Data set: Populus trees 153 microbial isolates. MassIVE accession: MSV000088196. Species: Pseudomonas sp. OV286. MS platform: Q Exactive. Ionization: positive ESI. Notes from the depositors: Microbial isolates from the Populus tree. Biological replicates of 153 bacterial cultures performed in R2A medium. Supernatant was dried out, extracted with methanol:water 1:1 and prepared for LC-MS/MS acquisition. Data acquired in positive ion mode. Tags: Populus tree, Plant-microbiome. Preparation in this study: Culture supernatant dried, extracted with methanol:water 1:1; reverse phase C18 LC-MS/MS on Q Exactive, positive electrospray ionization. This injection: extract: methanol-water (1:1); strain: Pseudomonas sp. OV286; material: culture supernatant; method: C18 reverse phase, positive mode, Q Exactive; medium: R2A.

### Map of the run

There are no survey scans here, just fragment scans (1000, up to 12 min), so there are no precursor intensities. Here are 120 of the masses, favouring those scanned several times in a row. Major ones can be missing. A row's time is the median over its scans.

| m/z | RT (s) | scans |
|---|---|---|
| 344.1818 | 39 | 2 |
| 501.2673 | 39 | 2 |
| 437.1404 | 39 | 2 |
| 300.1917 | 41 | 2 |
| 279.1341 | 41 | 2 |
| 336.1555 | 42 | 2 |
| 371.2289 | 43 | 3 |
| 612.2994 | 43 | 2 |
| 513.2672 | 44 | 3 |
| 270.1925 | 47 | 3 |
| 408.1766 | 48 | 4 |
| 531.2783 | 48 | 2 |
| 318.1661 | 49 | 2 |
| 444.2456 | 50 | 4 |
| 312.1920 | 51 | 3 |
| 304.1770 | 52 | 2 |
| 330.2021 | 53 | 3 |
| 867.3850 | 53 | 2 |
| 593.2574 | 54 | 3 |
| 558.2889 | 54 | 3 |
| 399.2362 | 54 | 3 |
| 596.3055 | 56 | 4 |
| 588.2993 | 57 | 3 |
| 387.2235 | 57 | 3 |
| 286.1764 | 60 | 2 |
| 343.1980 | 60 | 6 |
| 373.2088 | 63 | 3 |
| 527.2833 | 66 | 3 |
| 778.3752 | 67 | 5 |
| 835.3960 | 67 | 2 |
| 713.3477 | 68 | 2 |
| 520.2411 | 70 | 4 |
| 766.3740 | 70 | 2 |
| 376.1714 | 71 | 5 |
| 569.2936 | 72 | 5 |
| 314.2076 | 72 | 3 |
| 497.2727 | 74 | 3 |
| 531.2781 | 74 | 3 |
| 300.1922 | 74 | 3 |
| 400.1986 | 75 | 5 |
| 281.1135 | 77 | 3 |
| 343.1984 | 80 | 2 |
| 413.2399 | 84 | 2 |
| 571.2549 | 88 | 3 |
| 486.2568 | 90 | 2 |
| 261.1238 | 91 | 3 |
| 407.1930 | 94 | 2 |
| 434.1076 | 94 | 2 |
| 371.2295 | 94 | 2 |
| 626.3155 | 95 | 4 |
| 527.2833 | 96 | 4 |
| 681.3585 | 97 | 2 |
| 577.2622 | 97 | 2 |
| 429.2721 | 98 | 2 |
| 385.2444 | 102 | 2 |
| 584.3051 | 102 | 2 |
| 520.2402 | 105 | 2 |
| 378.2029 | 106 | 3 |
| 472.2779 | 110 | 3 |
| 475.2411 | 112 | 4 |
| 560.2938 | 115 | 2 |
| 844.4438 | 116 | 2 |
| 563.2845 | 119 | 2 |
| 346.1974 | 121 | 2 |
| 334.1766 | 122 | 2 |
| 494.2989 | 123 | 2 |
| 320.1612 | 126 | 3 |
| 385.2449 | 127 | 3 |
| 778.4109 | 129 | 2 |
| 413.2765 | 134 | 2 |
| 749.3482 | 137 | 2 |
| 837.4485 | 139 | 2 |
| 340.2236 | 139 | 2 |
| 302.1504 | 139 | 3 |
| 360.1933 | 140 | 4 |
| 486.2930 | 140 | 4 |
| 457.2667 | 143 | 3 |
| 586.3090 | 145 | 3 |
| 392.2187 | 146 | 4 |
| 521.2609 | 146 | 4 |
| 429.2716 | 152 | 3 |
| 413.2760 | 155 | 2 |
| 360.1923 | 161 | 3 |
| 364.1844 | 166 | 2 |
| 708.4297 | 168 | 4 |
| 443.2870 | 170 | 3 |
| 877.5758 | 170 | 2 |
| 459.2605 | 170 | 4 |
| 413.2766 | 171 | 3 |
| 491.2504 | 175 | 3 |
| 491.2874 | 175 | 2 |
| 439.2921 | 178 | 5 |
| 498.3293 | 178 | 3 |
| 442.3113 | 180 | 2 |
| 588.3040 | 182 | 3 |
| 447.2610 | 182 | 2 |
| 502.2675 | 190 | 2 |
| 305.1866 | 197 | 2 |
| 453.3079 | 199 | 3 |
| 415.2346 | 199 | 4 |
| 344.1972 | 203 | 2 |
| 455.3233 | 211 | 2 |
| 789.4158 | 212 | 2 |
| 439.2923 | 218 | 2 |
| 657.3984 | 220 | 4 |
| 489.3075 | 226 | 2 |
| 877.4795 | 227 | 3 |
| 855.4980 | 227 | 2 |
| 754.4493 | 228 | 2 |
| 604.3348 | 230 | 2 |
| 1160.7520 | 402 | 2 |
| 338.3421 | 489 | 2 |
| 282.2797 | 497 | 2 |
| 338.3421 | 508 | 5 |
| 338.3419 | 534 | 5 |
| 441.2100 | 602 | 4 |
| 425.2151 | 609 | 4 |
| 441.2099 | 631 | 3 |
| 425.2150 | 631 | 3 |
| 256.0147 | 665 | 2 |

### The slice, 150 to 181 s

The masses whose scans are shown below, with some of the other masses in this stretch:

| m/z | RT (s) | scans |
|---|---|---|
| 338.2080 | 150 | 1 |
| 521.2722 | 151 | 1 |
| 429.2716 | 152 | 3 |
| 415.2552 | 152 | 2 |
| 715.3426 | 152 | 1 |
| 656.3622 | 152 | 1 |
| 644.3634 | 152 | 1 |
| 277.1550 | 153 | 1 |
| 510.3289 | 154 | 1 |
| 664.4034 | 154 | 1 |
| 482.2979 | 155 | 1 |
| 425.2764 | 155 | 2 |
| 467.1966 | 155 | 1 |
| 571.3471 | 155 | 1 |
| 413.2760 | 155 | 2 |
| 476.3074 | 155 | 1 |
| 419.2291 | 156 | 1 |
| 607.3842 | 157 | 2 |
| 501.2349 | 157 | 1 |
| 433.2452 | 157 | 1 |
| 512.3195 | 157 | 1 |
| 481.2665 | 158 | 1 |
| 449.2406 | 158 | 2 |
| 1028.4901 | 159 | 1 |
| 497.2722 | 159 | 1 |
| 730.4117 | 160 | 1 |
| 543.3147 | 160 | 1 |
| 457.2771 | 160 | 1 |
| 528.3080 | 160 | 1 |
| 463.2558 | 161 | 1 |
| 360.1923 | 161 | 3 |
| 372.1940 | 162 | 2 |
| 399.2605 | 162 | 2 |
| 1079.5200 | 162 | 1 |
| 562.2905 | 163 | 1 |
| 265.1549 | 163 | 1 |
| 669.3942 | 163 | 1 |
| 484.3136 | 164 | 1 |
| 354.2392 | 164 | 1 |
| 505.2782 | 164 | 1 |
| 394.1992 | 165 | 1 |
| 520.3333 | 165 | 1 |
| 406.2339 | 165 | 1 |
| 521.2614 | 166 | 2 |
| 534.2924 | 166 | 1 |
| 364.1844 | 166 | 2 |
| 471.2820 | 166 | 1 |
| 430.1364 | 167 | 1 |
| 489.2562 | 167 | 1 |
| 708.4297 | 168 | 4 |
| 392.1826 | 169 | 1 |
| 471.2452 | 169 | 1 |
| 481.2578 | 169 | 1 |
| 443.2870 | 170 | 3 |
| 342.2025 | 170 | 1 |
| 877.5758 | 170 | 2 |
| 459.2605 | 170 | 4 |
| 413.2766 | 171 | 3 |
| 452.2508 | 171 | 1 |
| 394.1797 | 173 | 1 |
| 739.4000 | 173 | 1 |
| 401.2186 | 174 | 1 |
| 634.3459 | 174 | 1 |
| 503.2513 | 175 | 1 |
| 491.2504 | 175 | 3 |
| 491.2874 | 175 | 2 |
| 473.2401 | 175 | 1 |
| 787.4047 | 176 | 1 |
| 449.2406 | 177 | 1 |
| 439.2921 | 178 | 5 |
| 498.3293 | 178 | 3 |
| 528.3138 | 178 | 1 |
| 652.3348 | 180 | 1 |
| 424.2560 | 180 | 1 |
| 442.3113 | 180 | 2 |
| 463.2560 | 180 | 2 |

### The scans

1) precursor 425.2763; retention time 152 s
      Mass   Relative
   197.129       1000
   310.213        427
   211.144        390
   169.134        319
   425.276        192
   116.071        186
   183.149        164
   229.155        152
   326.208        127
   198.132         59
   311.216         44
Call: C21H37N4O5+; most likely C21H36N4O5 as [M+H]+. No structure assigned.
Assigned peaks:
  116.071 = C5H10NO2+
  169.134 = C9H17N2O+
  183.149 = C10H19N2O+
  197.129 = C10H17N2O2+
  211.144 = C11H19N2O2+
  229.155 = C11H21N2O3+ (C10H16N2O2 lost)
  310.213 = C16H28N3O3+ (C5H9NO2 lost)
  326.208 = C16H28N3O4+ (C5H9NO lost)
  425.276 = C21H37N4O5+ (precursor)

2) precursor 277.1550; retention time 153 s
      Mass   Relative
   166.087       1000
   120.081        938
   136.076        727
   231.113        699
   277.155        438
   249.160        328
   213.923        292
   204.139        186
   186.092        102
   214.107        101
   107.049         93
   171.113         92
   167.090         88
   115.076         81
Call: Composition C15H21N2O3+; not identified further. Class: Carboxylic acids and derivatives.
Assigned peaks:
  107.049 = C7H7O+ (C8H14N2O2 lost)
  115.076 = C6H11O2+ (C9H10N2O lost)
  136.076 = C8H10NO+ (C7H11NO2 lost)
  166.087 = C9H12NO2+ (C6H9NO lost)
  171.113 = C8H15N2O2+ (C7H6O lost)
  186.092 = C12H12NO+ (C3H9NO2 lost)
  204.139 = C13H18NO+ (C2H3NO2 lost)
  231.113 = C13H15N2O2+ (C2H6O lost)
  249.160 = C14H21N2O2+ (CO lost)
  277.155 = C15H21N2O3+ (precursor)
Ranked candidates:
  Cyclo(Tyr-Leu), CC(C)CC1NC(=O)C(Cc2ccc(O)cc2)NC1=O as [M+H]+ (0.20)
  CCC(C)C1NC(=O)C(Cc2ccc(O)cc2)NC1=O as [M+H]+ (0.20)
  H-Leu-Tyr-OH, CC(C)CC(N)C(=O)NC(Cc1ccc(O)cc1)C(=O)O as [M+H-H2O]+ (0.03)
  something else (0.57)

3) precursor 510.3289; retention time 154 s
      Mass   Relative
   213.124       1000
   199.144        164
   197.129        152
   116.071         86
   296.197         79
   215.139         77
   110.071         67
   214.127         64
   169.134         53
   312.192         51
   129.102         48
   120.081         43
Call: C25H44N5O6+; most likely C25H43N5O6 as [M+H]+. No structure assigned. Class: Polypeptides.
Assigned peaks:
  110.071 = C5H8N3+
  116.071 = C5H10NO2+
  169.134 = C9H17N2O+
  197.129 = C10H17N2O2+
  199.144 = C10H19N2O2+
  213.124 = C10H17N2O3+
  215.139 = C10H19N2O3+
  296.197 = C15H26N3O3+
  312.192 = C15H26N3O4+ (C10H18N2O2 lost)
Ranked candidates for C25H43N5O6 [M+H]+:
  CC(C)C(N)C(=O)NC(C(=O)NC(C(=O)N1CCCC1C(=O)N1CCCC1C(=O)O)C(C)C)C(C)C (0.49)
  CC(C)C(N)C(=O)NC(C(=O)N1CCCC1C(=O)NC(C(=O)N1CCCC1C(=O)O)C(C)C)C(C)C (0.03)
  something else (0.48)

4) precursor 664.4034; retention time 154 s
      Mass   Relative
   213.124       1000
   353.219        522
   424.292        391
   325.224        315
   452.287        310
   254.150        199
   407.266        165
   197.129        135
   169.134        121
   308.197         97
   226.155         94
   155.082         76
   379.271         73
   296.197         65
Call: C32H54N7O8+; most likely C32H53N7O8 as [M+H]+. No structure assigned.
Assigned peaks:
  155.082 = C7H11N2O2+
  169.134 = C9H17N2O+
  197.129 = C10H17N2O2+
  213.124 = C10H17N2O3+
  226.155 = C11H20N3O2+
  254.150 = C12H20N3O3+
  296.197 = C15H26N3O3+
  308.197 = C16H26N3O3+
  325.224 = C16H29N4O3+
  353.219 = C17H29N4O4+
  452.287 = C22H38N5O5+

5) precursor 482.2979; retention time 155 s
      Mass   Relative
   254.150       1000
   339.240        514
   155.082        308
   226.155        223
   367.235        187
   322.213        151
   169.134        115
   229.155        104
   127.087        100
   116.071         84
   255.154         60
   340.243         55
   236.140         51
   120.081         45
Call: C23H40N5O6+; most likely C23H39N5O6 as [M+H]+. No structure assigned.
Assigned peaks:
  116.071 = C5H10NO2+
  127.087 = C6H11N2O+
  155.082 = C7H11N2O2+
  169.134 = C9H17N2O+
  226.155 = C11H20N3O2+
  229.155 = C11H21N2O3+
  236.140 = C12H18N3O2+
  254.150 = C12H20N3O3+
  322.213 = C17H28N3O3+ (C6H12N2O3 lost)
  339.240 = C17H31N4O3+ (C6H9NO3 lost)
  367.235 = C18H31N4O4+ (C5H9NO2 lost)

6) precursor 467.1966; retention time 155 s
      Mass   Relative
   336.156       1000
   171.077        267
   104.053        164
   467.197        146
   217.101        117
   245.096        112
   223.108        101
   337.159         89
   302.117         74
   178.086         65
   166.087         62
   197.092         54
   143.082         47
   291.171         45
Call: C21H31N4O6S+; most likely C21H30N4O6S as [M+H]+. No structure assigned. Class: Carboxylic acids and derivatives.
Assigned peaks:
  104.053 = C4H10NS+
  143.082 = C6H11N2O2+
  166.087 = C9H12NO2+
  171.077 = C7H11N2O3+
  178.086 = C10H12NO2+
  197.092 = C9H13N2O3+
  223.108 = C11H15N2O3+
  291.171 = C16H23N2O3+ (C5H8N2O3S lost)
  336.156 = C16H22N3O5+ (C5H9NOS lost)
  467.197 = C21H31N4O6S+ (precursor)
Ranked candidates for C21H30N4O6S [M+H]+:
  CSCCC(N)C(=O)N1CC(O)CC1C(=O)NCC(=O)NC(Cc1ccccc1)C(=O)O (in silico) (0.17)
  something else (0.83)

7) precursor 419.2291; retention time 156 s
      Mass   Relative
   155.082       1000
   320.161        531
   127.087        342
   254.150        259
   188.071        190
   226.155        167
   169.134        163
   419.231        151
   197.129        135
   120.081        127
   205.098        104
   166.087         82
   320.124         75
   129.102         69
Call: C21H31N4O5+; most likely C21H30N4O5 as [M+H]+. No structure assigned.
Assigned peaks:
  127.087 = C6H11N2O+
  155.082 = C7H11N2O2+
  166.087 = C9H12NO2+
  169.134 = C9H17N2O+
  188.071 = C11H10NO2+
  197.129 = C10H17N2O2+
  205.098 = C11H13N2O2+
  226.155 = C11H20N3O2+ (C10H11NO3 lost)
  254.150 = C12H20N3O3+ (C9H11NO2 lost)
  320.124 = C15H18N3O5+ (C6H13N lost)
  320.161 = C16H22N3O4+ (C5H9NO lost)
  419.231 = C21H31N4O5+ (precursor)

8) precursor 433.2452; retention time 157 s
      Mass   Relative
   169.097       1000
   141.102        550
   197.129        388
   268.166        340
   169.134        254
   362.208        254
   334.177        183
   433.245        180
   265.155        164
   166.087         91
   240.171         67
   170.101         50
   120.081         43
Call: C22H33N4O5+; most likely C22H32N4O5 as [M+H]+. No structure assigned.
Assigned peaks:
  141.102 = C7H13N2O+
  166.087 = C9H12NO2+
  169.097 = C8H13N2O2+
  169.134 = C9H17N2O+
  197.129 = C10H17N2O2+
  240.171 = C12H22N3O2+ (C10H11NO3 lost)
  265.155 = C14H21N2O3+ (C8H12N2O2 lost)
  268.166 = C13H22N3O3+ (C9H11NO2 lost)
  334.177 = C17H24N3O4+ (C5H9NO lost)
  362.208 = C19H28N3O4+ (C3H5NO lost)
  433.245 = C22H33N4O5+ (precursor)

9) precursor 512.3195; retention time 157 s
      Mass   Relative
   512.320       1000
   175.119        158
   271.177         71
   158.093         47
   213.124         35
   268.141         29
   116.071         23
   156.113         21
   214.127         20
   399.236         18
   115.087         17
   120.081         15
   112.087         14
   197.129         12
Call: C23H42N7O6+; most likely C23H41N7O6 as [M+H]+. No structure assigned.
Assigned peaks:
  112.087 = C5H10N3+
  115.087 = C5H11N2O+
  116.071 = C5H10NO2+
  156.113 = C7H14N3O+
  158.093 = C6H12N3O2+
  175.119 = C6H15N4O2+
  197.129 = C10H17N2O2+
  213.124 = C10H17N2O3+
  268.141 = C11H18N5O3+
  271.177 = C12H23N4O3+
  399.236 = C17H31N6O5+ (C6H11NO lost)
  512.320 = C23H42N7O6+ (precursor)

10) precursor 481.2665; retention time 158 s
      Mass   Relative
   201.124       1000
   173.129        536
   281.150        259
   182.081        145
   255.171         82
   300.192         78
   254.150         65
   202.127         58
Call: C23H37N4O7+; most likely C23H36N4O7 as [M+H]+. No structure assigned.
Assigned peaks:
  173.129 = C8H17N2O2+
  182.081 = C9H12NO3+
  201.124 = C9H17N2O3+
  254.150 = C12H20N3O3+
  255.171 = C13H23N2O3+
  281.150 = C14H21N2O4+
  300.192 = C14H26N3O4+ (C9H11NO3 lost)
Ranked candidates for C23H36N4O7 [M+H]+:
  CCC(C)C(NC(=O)C(N)CO)C(=O)NC(C(=O)NC(Cc1ccc(O)cc1)C(=O)O)C(C)C (in silico) (0.06)
  CC(C)CC(NC(=O)C(N)CO)C(=O)NC(C(=O)NC(Cc1ccc(O)cc1)C(=O)O)C(C)C (in silico) (0.04)
  something else (0.90)

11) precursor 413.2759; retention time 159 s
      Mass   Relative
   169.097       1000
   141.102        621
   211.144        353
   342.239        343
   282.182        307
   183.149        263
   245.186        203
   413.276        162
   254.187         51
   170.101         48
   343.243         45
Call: C20H37N4O5+; most likely C20H36N4O5 as [M+H]+. No structure assigned.
Assigned peaks:
  141.102 = C7H13N2O+
  169.097 = C8H13N2O2+
  183.149 = C10H19N2O+
  211.144 = C11H19N2O2+
  245.186 = C12H25N2O3+ (C8H12N2O2 lost)
  254.187 = C13H24N3O2+ (C7H13NO3 lost)
  282.182 = C14H24N3O3+ (C6H13NO2 lost)
  342.239 = C17H32N3O4+ (C3H5NO lost)
  413.276 = C20H37N4O5+ (precursor)

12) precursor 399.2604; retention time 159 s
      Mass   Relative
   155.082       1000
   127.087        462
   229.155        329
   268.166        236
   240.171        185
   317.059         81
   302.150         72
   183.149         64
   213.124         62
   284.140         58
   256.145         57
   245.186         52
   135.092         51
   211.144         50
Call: C19H35N4O5+; most likely C19H34N4O5 as [M+H]+. No structure assigned. Class: Polypeptides.
Assigned peaks:
  127.087 = C6H11N2O+
  135.092 = C8H11N2+
  155.082 = C7H11N2O2+
  183.149 = C10H19N2O+
  211.144 = C11H19N2O2+ (C8H16N2O3 lost)
  213.124 = C10H17N2O3+ (C9H18N2O2 lost)
  229.155 = C11H21N2O3+ (C8H14N2O2 lost)
  240.171 = C12H22N3O2+ (C7H13NO3 lost)
  245.186 = C12H25N2O3+ (C7H10N2O2 lost)
  268.166 = C13H22N3O3+ (C6H13NO2 lost)

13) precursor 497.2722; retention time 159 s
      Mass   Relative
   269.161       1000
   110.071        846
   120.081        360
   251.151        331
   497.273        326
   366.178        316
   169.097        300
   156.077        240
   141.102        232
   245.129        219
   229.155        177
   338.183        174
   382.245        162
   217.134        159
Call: C22H37N6O7+; most likely C22H36N6O7 as [M+H]+. No structure assigned.
Assigned peaks:
  110.071 = C5H8N3+
  141.102 = C7H13N2O+
  156.077 = C6H10N3O2+
  169.097 = C8H13N2O2+
  217.134 = C13H17N2O+
  229.155 = C11H21N2O3+
  245.129 = C14H17N2O2+
  251.151 = C12H19N4O2+
  269.161 = C12H21N4O3+
  338.183 = C15H24N5O4+ (C7H13NO3 lost)
  366.178 = C16H24N5O5+ (C6H13NO2 lost)
  382.245 = C18H32N5O4+ (C4H5NO3 lost)
  497.273 = C22H37N6O7+ (precursor)

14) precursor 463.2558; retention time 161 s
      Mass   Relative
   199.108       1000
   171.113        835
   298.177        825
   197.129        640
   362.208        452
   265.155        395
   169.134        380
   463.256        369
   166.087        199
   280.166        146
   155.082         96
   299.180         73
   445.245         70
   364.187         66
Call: C23H35N4O6+; most likely C23H34N4O6 as [M+H]+. No structure assigned. Class: Polypeptides.
Assigned peaks:
  155.082 = C7H11N2O2+
  166.087 = C9H12NO2+
  169.134 = C9H17N2O+
  171.113 = C8H15N2O2+
  197.129 = C10H17N2O2+
  199.108 = C9H15N2O3+
  265.155 = C14H21N2O3+ (C9H14N2O3 lost)
  280.166 = C14H22N3O3+ (C9H13NO3 lost)
  298.177 = C14H24N3O4+ (C9H11NO2 lost)
  362.208 = C19H28N3O4+ (C4H7NO2 lost)
  364.187 = C18H26N3O5+ (C5H9NO lost)
  445.245 = C23H33N4O5+ (H2O lost)
  463.256 = C23H35N4O6+ (precursor)
Ranked candidates for C23H34N4O6 [M+H]+:
  CC(C)C(NC(=O)C1CCCN1C(=O)C(N)C(C)O)C(=O)NC(Cc1ccccc1)C(=O)O (in silico) (0.16)
  something else (0.84)

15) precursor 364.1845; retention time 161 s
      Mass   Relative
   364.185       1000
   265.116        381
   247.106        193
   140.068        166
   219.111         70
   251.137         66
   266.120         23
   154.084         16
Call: C16H27N3NaO5+; most likely C16H27N3O5 as [M+Na]+. No structure assigned.
Assigned peaks:
  140.068 = C5H11NNaO2+
  154.084 = C6H13NNaO2+
  219.111 = C10H16N2NaO2+ (C6H11NO3 lost)
  247.106 = C11H16N2NaO3+ (C5H11NO2 lost)
  251.137 = C11H20N2NaO3+ (C5H7NO2 lost)
  265.116 = C11H18N2NaO4+ (C5H9NO lost)
  364.185 = C16H27N3NaO5+ (precursor)

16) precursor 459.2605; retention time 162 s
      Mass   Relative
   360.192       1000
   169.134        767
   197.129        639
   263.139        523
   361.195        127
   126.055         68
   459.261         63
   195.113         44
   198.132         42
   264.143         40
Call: C24H35N4O5+; most likely C24H34N4O5 as [M+H]+. No structure assigned.
Assigned peaks:
  126.055 = C6H8NO2+
  169.134 = C9H17N2O+
  195.113 = C10H15N2O2+
  197.129 = C10H17N2O2+
  263.139 = C14H19N2O3+ (C10H16N2O2 lost)
  360.192 = C19H26N3O4+ (C5H9NO lost)
  459.261 = C24H35N4O5+ (precursor)
Ranked candidates for C24H34N4O5 [M+H]+:
  CC(C)C(N)C(=O)N1CCCC1C(=O)N1CCCC1C(=O)NC(Cc1ccccc1)C(=O)O (in silico) (0.23)
  something else (0.77)

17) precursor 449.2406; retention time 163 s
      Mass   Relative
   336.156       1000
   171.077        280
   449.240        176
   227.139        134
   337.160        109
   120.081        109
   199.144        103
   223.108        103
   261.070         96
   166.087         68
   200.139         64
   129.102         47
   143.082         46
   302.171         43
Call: C22H33N4O6+; most likely C22H32N4O6 as [M+H]+. No structure assigned.
Assigned peaks:
  143.082 = C6H11N2O2+
  166.087 = C9H12NO2+
  171.077 = C7H11N2O3+
  199.144 = C10H19N2O2+
  200.139 = C9H18N3O2+
  223.108 = C11H15N2O3+
  227.139 = C11H19N2O3+
  302.171 = C13H24N3O5+ (C9H9NO lost)
  336.156 = C16H22N3O5+ (C6H11NO lost)
  449.240 = C22H33N4O6+ (precursor)

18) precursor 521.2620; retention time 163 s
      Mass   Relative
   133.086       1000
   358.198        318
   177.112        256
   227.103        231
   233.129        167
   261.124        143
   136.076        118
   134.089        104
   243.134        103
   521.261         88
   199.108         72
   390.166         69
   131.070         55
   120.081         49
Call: C25H37N4O8+; most likely C25H36N4O8 as [M+H]+. No structure assigned.
Assigned peaks:
  131.070 = C6H11O3+
  133.086 = C6H13O3+
  136.076 = C8H10NO+
  177.112 = C8H17O4+
  199.108 = C9H15N2O3+
  227.103 = C10H15N2O4+
  233.129 = C13H17N2O2+
  243.134 = C11H19N2O4+
  261.124 = C14H17N2O3+
  358.198 = C16H28N3O6+ (C9H9NO2 lost)
  390.166 = C19H24N3O6+ (C6H13NO2 lost)
  521.261 = C25H37N4O8+ (precursor)

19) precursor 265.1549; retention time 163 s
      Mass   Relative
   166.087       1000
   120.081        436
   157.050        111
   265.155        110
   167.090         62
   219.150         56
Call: Composition C14H21N2O3+; not identified further.
Assigned peaks:
  166.087 = C9H12NO2+ (C5H9NO lost)
  219.150 = C13H19N2O+ (CH2O2 lost)
  265.155 = C14H21N2O3+ (precursor)

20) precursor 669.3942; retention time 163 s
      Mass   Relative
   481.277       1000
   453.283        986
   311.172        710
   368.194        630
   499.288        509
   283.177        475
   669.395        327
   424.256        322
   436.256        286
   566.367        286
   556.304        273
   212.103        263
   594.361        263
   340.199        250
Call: C30H53N8O9+; most likely C30H52N8O9 as [M+H]+. No structure assigned.
Assigned peaks:
  212.103 = C9H14N3O3+
  283.177 = C13H23N4O3+
  340.199 = C15H26N5O4+
  368.194 = C16H26N5O5+
  481.277 = C22H37N6O6+ (C8H16N2O3 lost)
  499.288 = C22H39N6O7+ (C8H14N2O2 lost)
  566.367 = C27H48N7O6+ (C3H5NO3 lost)
  594.361 = C28H48N7O7+ (C2H5NO2 lost)
  669.395 = C30H53N8O9+ (precursor)

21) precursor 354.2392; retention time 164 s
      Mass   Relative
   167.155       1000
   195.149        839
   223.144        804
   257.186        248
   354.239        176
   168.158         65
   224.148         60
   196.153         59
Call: C18H32N3O4+; most likely C18H31N3O4 as [M+H]+. No structure assigned.
Assigned peaks:
  167.155 = C10H19N2+ (C8H13NO4 lost)
  195.149 = C11H19N2O+ (C7H13NO3 lost)
  223.144 = C12H19N2O2+ (C6H13NO2 lost)
  257.186 = C13H25N2O3+ (C5H7NO lost)
  354.239 = C18H32N3O4+ (precursor)

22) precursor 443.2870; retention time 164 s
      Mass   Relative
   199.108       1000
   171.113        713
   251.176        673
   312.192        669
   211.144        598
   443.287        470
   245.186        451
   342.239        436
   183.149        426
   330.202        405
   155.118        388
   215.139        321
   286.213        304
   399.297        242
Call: C21H39N4O6+; most likely C21H38N4O6 as [M+H]+. No structure assigned.
Assigned peaks:
  155.118 = C8H15N2O+
  171.113 = C8H15N2O2+
  183.149 = C10H19N2O+
  199.108 = C9H15N2O3+
  211.144 = C11H19N2O2+
  215.139 = C10H19N2O3+
  245.186 = C12H25N2O3+ (C9H14N2O3 lost)
  251.176 = C14H23N2O2+ (C7H16N2O4 lost)
  286.213 = C14H28N3O3+ (C7H11NO3 lost)
  312.192 = C15H26N3O4+ (C6H13NO2 lost)
  330.202 = C15H28N3O5+ (C6H11NO lost)
  342.239 = C17H32N3O4+ (C4H7NO2 lost)
  399.297 = C20H39N4O4+ (CO2 lost)
  443.287 = C21H39N4O6+ (precursor)

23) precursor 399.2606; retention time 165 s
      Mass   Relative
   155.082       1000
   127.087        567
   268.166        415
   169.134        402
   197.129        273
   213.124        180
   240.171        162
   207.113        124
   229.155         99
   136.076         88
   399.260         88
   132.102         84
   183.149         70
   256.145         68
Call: C19H35N4O5+; most likely C19H34N4O5 as [M+H]+. No structure assigned.
Assigned peaks:
  127.087 = C6H11N2O+
  132.102 = C6H14NO2+
  136.076 = C8H10NO+
  155.082 = C7H11N2O2+
  169.134 = C9H17N2O+
  183.149 = C10H19N2O+
  197.129 = C10H17N2O2+
  207.113 = C11H15N2O2+ (C8H20N2O3 lost)
  213.124 = C10H17N2O3+ (C9H18N2O2 lost)
  229.155 = C11H21N2O3+ (C8H14N2O2 lost)
  240.171 = C12H22N3O2+ (C7H13NO3 lost)
  268.166 = C13H22N3O3+ (C6H13NO2 lost)
  399.260 = C19H35N4O5+ (precursor)

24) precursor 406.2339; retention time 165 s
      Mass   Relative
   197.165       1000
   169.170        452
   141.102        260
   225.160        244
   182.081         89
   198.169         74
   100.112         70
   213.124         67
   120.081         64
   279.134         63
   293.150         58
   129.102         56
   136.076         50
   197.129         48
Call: C21H32N3O5+; most likely C21H31N3O5 as [M+H]+. No structure assigned.
Assigned peaks:
  100.112 = C6H14N+
  136.076 = C8H10NO+
  141.102 = C7H13N2O+
  169.170 = C10H21N2+
  182.081 = C9H12NO3+
  197.129 = C10H17N2O2+
  197.165 = C11H21N2O+
  213.124 = C10H17N2O3+ (C11H15NO2 lost)
  225.160 = C12H21N2O2+ (C9H11NO3 lost)
  279.134 = C14H19N2O4+ (C7H13NO lost)
  293.150 = C15H21N2O4+ (C6H11NO lost)

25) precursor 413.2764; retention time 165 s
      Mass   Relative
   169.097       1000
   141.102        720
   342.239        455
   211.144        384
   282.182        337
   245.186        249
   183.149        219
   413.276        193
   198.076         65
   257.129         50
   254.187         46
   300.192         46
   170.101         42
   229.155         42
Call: C20H37N4O5+; most likely C20H36N4O5 as [M+H]+. No structure assigned.
Assigned peaks:
  141.102 = C7H13N2O+
  169.097 = C8H13N2O2+
  183.149 = C10H19N2O+
  198.076 = C9H12NO4+
  211.144 = C11H19N2O2+
  229.155 = C11H21N2O3+ (C9H16N2O2 lost)
  245.186 = C12H25N2O3+ (C8H12N2O2 lost)
  254.187 = C13H24N3O2+ (C7H13NO3 lost)
  282.182 = C14H24N3O3+ (C6H13NO2 lost)
  300.192 = C14H26N3O4+ (C6H11NO lost)
  342.239 = C17H32N3O4+ (C3H5NO lost)
  413.276 = C20H37N4O5+ (precursor)

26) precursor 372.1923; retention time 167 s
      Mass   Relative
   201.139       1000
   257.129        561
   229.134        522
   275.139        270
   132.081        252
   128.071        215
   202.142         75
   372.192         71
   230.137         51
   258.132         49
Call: C20H26N3O4+; most likely C20H25N3O4 as [M+H]+. No structure assigned.
Assigned peaks:
  128.071 = C6H10NO2+
  132.081 = C9H10N+
  201.139 = C13H17N2+ (C7H9NO4 lost)
  229.134 = C14H17N2O+ (C6H9NO3 lost)
  257.129 = C15H17N2O2+ (C5H9NO2 lost)
  275.139 = C15H19N2O3+ (C5H7NO lost)
  372.192 = C20H26N3O4+ (precursor)

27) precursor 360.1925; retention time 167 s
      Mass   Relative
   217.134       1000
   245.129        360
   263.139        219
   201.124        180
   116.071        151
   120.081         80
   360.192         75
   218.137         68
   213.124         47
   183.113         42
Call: C19H26N3O4+; most likely C19H25N3O4 as [M+H]+. No structure assigned.
Assigned peaks:
  116.071 = C5H10NO2+
  183.113 = C9H15N2O2+ (C10H11NO2 lost)
  201.124 = C9H17N2O3+ (C10H9NO lost)
  213.124 = C10H17N2O3+ (C9H9NO lost)
  217.134 = C13H17N2O+ (C6H9NO3 lost)
  245.129 = C14H17N2O2+ (C5H9NO2 lost)
  263.139 = C14H19N2O3+ (C5H7NO lost)
  360.192 = C19H26N3O4+ (precursor)
Ranked candidates for C19H25N3O4 [M+H]+:
  Pro-Phe-Pro, O=C(NC(Cc1ccccc1)C(=O)N1CCCC1C(=O)O)C1CCCN1 (0.46)
  Phe-Pro-Pro, NC(Cc1ccccc1)C(=O)N1CCCC1C(=O)N1CCCC1C(=O)O (0.19)
  something else (0.35)

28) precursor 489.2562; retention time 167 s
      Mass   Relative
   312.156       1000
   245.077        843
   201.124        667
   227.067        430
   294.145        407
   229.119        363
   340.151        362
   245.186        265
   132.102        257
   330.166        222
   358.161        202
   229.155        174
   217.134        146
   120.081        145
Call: C21H37N4O9+; most likely C21H36N4O9 as [M+H]+. No structure assigned.
Assigned peaks:
  132.102 = C6H14NO2+
  201.124 = C9H17N2O3+
  217.134 = C13H17N2O+
  227.067 = C9H11N2O5+
  229.119 = C10H17N2O4+
  229.155 = C11H21N2O3+
  245.077 = C9H13N2O6+
  245.186 = C12H25N2O3+
  294.145 = C14H20N3O4+ (C7H17NO5 lost)
  312.156 = C14H22N3O5+ (C7H15NO4 lost)
  330.166 = C14H24N3O6+ (C7H13NO3 lost)
  340.151 = C15H22N3O6+ (C6H15NO3 lost)
  358.161 = C15H24N3O7+ (C6H13NO2 lost)

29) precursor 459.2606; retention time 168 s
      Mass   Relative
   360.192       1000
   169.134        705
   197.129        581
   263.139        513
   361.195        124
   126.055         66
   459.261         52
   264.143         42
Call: C24H35N4O5+; most likely C24H34N4O5 as [M+H]+. No structure assigned.
Assigned peaks:
  126.055 = C6H8NO2+
  169.134 = C9H17N2O+
  197.129 = C10H17N2O2+
  263.139 = C14H19N2O3+ (C10H16N2O2 lost)
  360.192 = C19H26N3O4+ (C5H9NO lost)
  459.261 = C24H35N4O5+ (precursor)
Ranked candidates for C24H34N4O5 [M+H]+:
  CC(C)C(N)C(=O)N1CCCC1C(=O)N1CCCC1C(=O)NC(Cc1ccccc1)C(=O)O (in silico) (0.23)
  something else (0.77)

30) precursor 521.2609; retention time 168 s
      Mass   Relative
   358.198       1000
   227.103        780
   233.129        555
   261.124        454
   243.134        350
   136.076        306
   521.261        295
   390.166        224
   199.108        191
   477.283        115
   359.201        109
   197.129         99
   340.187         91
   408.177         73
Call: C25H37N4O8+; most likely C25H36N4O8 as [M+H]+. No structure assigned.
Assigned peaks:
  136.076 = C8H10NO+
  197.129 = C10H17N2O2+
  199.108 = C9H15N2O3+
  227.103 = C10H15N2O4+
  233.129 = C13H17N2O2+
  243.134 = C11H19N2O4+
  261.124 = C14H17N2O3+
  340.187 = C16H26N3O5+ (C9H11NO3 lost)
  358.198 = C16H28N3O6+ (C9H9NO2 lost)
  390.166 = C19H24N3O6+ (C6H13NO2 lost)
  408.177 = C19H26N3O7+ (C6H11NO lost)
  521.261 = C25H37N4O8+ (precursor)

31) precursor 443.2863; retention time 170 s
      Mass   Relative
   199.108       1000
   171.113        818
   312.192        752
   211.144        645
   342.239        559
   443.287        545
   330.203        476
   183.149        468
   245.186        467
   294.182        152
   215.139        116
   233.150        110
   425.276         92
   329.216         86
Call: C21H39N4O6+; most likely C21H38N4O6 as [M+H]+. No structure assigned.
Assigned peaks:
  171.113 = C8H15N2O2+
  183.149 = C10H19N2O+
  199.108 = C9H15N2O3+
  211.144 = C11H19N2O2+
  215.139 = C10H19N2O3+
  233.150 = C10H21N2O4+
  245.186 = C12H25N2O3+ (C9H14N2O3 lost)
  294.182 = C15H24N3O3+ (C6H15NO3 lost)
  312.192 = C15H26N3O4+ (C6H13NO2 lost)
  330.203 = C15H28N3O5+ (C6H11NO lost)
  342.239 = C17H32N3O4+ (C4H7NO2 lost)
  425.276 = C21H37N4O5+ (H2O lost)
  443.287 = C21H39N4O6+ (precursor)

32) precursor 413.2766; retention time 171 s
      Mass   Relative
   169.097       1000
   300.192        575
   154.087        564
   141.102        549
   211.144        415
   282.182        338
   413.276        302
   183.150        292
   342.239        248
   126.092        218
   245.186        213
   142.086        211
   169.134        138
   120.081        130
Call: C20H37N4O5+; most likely C20H36N4O5 as [M+H]+. No structure assigned.
Assigned peaks:
  126.092 = C7H12NO+
  141.102 = C7H13N2O+
  142.086 = C7H12NO2+
  154.087 = C8H12NO2+
  169.097 = C8H13N2O2+
  169.134 = C9H17N2O+
  183.150 = C10H19N2O+
  211.144 = C11H19N2O2+
  245.186 = C12H25N2O3+ (C8H12N2O2 lost)
  282.182 = C14H24N3O3+ (C6H13NO2 lost)
  300.192 = C14H26N3O4+ (C6H11NO lost)
  342.239 = C17H32N3O4+ (C3H5NO lost)
  413.276 = C20H37N4O5+ (precursor)

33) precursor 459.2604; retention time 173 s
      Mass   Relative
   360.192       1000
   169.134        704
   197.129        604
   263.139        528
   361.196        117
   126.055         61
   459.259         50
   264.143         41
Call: C24H35N4O5+; most likely C24H34N4O5 as [M+H]+. No structure assigned.
Assigned peaks:
  126.055 = C6H8NO2+
  169.134 = C9H17N2O+
  197.129 = C10H17N2O2+
  263.139 = C14H19N2O3+ (C10H16N2O2 lost)
  360.192 = C19H26N3O4+ (C5H9NO lost)
  459.259 = C24H35N4O5+ (precursor)
Ranked candidates for C24H34N4O5 [M+H]+:
  CC(C)C(N)C(=O)N1CCCC1C(=O)N1CCCC1C(=O)NC(Cc1ccccc1)C(=O)O (in silico) (0.23)
  something else (0.77)

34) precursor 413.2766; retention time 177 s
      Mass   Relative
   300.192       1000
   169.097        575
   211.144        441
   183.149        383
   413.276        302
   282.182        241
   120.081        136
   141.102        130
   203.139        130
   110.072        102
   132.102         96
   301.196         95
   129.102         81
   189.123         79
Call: C20H37N4O5+; most likely C20H36N4O5 as [M+H]+. No structure assigned.
Assigned peaks:
  110.072 = C5H8N3+
  132.102 = C6H14NO2+
  141.102 = C7H13N2O+
  169.097 = C8H13N2O2+
  183.149 = C10H19N2O+
  189.123 = C8H17N2O3+
  203.139 = C9H19N2O3+
  211.144 = C11H19N2O2+
  282.182 = C14H24N3O3+ (C6H13NO2 lost)
  300.192 = C14H26N3O4+ (C6H11NO lost)
  413.276 = C20H37N4O5+ (precursor)

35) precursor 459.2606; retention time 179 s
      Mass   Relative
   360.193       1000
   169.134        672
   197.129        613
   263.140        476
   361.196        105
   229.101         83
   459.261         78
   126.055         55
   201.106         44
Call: C24H35N4O5+; most likely C24H34N4O5 as [M+H]+. No structure assigned.
Assigned peaks:
  126.055 = C6H8NO2+
  169.134 = C9H17N2O+
  197.129 = C10H17N2O2+
  229.101 = C18H13+
  263.140 = C14H19N2O3+ (C10H16N2O2 lost)
  360.193 = C19H26N3O4+ (C5H9NO lost)
  459.261 = C24H35N4O5+ (precursor)
Ranked candidates for C24H34N4O5 [M+H]+:
  CC(C)C(N)C(=O)N1CCCC1C(=O)N1CCCC1C(=O)NC(Cc1ccccc1)C(=O)O (in silico) (0.23)
  something else (0.77)

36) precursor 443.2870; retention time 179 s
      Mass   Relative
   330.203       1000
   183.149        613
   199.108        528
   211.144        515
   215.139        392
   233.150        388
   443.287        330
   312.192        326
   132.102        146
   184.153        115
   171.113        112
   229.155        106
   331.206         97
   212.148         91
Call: C21H39N4O6+; most likely C21H38N4O6 as [M+H]+. No structure assigned.
Assigned peaks:
  132.102 = C6H14NO2+
  171.113 = C8H15N2O2+
  183.149 = C10H19N2O+
  199.108 = C9H15N2O3+
  211.144 = C11H19N2O2+
  215.139 = C10H19N2O3+
  229.155 = C11H21N2O3+
  233.150 = C10H21N2O4+
  312.192 = C15H26N3O4+ (C6H13NO2 lost)
  330.203 = C15H28N3O5+ (C6H11NO lost)
  443.287 = C21H39N4O6+ (precursor)

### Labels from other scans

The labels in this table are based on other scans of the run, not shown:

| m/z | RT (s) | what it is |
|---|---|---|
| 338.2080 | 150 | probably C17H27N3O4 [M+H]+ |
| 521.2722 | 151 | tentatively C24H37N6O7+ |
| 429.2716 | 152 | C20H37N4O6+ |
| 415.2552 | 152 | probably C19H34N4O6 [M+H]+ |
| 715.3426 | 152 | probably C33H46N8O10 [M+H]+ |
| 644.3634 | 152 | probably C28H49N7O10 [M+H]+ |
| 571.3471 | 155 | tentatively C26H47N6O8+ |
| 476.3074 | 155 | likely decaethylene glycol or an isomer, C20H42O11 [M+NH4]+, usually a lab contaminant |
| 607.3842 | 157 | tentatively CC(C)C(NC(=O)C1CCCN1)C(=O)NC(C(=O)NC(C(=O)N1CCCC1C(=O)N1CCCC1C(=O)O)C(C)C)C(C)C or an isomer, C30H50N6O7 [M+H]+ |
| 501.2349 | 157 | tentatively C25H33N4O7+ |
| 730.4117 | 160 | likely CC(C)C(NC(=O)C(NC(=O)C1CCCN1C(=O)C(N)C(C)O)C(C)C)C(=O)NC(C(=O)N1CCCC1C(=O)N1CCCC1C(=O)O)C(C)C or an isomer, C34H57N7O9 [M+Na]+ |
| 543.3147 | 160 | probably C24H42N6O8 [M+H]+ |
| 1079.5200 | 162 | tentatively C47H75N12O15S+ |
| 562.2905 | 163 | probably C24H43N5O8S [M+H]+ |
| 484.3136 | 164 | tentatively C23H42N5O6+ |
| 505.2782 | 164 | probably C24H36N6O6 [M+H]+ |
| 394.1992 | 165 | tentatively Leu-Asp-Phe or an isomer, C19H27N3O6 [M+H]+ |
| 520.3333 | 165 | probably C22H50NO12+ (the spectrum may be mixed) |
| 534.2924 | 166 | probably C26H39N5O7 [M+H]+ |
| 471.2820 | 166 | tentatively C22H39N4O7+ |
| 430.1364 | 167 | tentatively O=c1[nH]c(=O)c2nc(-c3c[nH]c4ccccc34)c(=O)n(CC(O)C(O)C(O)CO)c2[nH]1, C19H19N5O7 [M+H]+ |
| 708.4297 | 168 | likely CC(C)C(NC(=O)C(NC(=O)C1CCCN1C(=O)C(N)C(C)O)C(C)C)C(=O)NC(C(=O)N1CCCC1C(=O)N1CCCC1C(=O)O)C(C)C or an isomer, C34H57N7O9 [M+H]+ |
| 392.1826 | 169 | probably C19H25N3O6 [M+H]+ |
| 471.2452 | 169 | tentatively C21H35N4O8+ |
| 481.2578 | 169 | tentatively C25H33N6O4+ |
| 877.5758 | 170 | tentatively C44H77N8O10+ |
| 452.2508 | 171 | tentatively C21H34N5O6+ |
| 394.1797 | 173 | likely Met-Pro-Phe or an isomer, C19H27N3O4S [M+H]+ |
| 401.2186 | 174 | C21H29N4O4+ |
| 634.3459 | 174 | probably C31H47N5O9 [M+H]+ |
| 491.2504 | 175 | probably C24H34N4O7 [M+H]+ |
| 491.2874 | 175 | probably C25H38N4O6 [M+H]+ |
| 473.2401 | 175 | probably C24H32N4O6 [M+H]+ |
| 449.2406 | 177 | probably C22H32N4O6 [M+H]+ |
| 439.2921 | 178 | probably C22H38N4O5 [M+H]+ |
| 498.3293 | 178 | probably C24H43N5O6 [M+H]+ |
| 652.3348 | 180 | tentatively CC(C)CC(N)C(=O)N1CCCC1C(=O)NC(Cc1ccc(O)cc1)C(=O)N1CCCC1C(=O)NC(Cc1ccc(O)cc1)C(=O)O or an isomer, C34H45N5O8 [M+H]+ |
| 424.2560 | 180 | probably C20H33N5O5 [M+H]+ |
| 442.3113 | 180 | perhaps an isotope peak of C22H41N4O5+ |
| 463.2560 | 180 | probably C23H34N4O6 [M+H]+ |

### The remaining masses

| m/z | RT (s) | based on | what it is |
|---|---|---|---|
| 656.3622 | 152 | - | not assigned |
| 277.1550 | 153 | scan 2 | C15H21N2O3+ |
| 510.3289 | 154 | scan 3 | probably C25H43N5O6 [M+H]+ |
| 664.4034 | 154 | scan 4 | probably C32H53N7O8 [M+H]+ |
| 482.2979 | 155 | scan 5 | probably C23H39N5O6 [M+H]+ |
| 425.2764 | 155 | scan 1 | probably C21H36N4O5 [M+H]+ |
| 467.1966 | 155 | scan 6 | probably C21H30N4O6S [M+H]+ |
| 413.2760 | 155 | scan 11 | probably C20H36N4O5 [M+H]+ |
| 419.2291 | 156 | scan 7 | probably C21H30N4O5 [M+H]+ |
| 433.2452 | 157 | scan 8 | probably C22H32N4O5 [M+H]+ |
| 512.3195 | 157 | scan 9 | probably C23H41N7O6 [M+H]+ |
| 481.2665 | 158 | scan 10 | probably C23H36N4O7 [M+H]+ |
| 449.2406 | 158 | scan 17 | probably C22H32N4O6 [M+H]+ |
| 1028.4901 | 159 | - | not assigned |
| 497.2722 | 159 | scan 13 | probably C22H36N6O7 [M+H]+ |
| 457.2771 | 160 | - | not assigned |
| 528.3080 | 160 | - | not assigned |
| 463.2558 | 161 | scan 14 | probably C23H34N4O6 [M+H]+ |
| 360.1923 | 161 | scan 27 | probably C19H25N3O4 [M+H]+ |
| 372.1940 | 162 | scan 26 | probably C20H25N3O4 [M+H]+ |
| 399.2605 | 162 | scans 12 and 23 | probably C19H34N4O5 [M+H]+ |
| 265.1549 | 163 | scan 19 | C14H21N2O3+ |
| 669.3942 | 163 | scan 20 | probably C30H52N8O9 [M+H]+ |
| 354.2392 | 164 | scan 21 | probably C18H31N3O4 [M+H]+ |
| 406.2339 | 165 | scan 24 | probably C21H31N3O5 [M+H]+ |
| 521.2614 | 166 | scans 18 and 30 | probably C25H36N4O8 [M+H]+ |
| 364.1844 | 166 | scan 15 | probably C16H27N3O5 [M+Na]+ |
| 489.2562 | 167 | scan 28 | probably C21H36N4O9 [M+H]+ |
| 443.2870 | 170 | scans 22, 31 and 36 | probably C21H38N4O6 [M+H]+ |
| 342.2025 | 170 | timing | probably [M+H]+ of the molecule that gives 364.1844 (C16H27N3O5) |
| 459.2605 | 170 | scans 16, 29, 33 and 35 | probably C24H34N4O5 [M+H]+ |
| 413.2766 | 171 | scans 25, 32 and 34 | probably C20H36N4O5 [M+H]+ |
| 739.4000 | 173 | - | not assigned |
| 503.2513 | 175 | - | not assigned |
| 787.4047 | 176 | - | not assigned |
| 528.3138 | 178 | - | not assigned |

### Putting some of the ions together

- At 166 s, 2 masses probably come from one molecule, C16H27N3O5: 364.1844 [M+Na]+ and 342.2025 [M+H]+.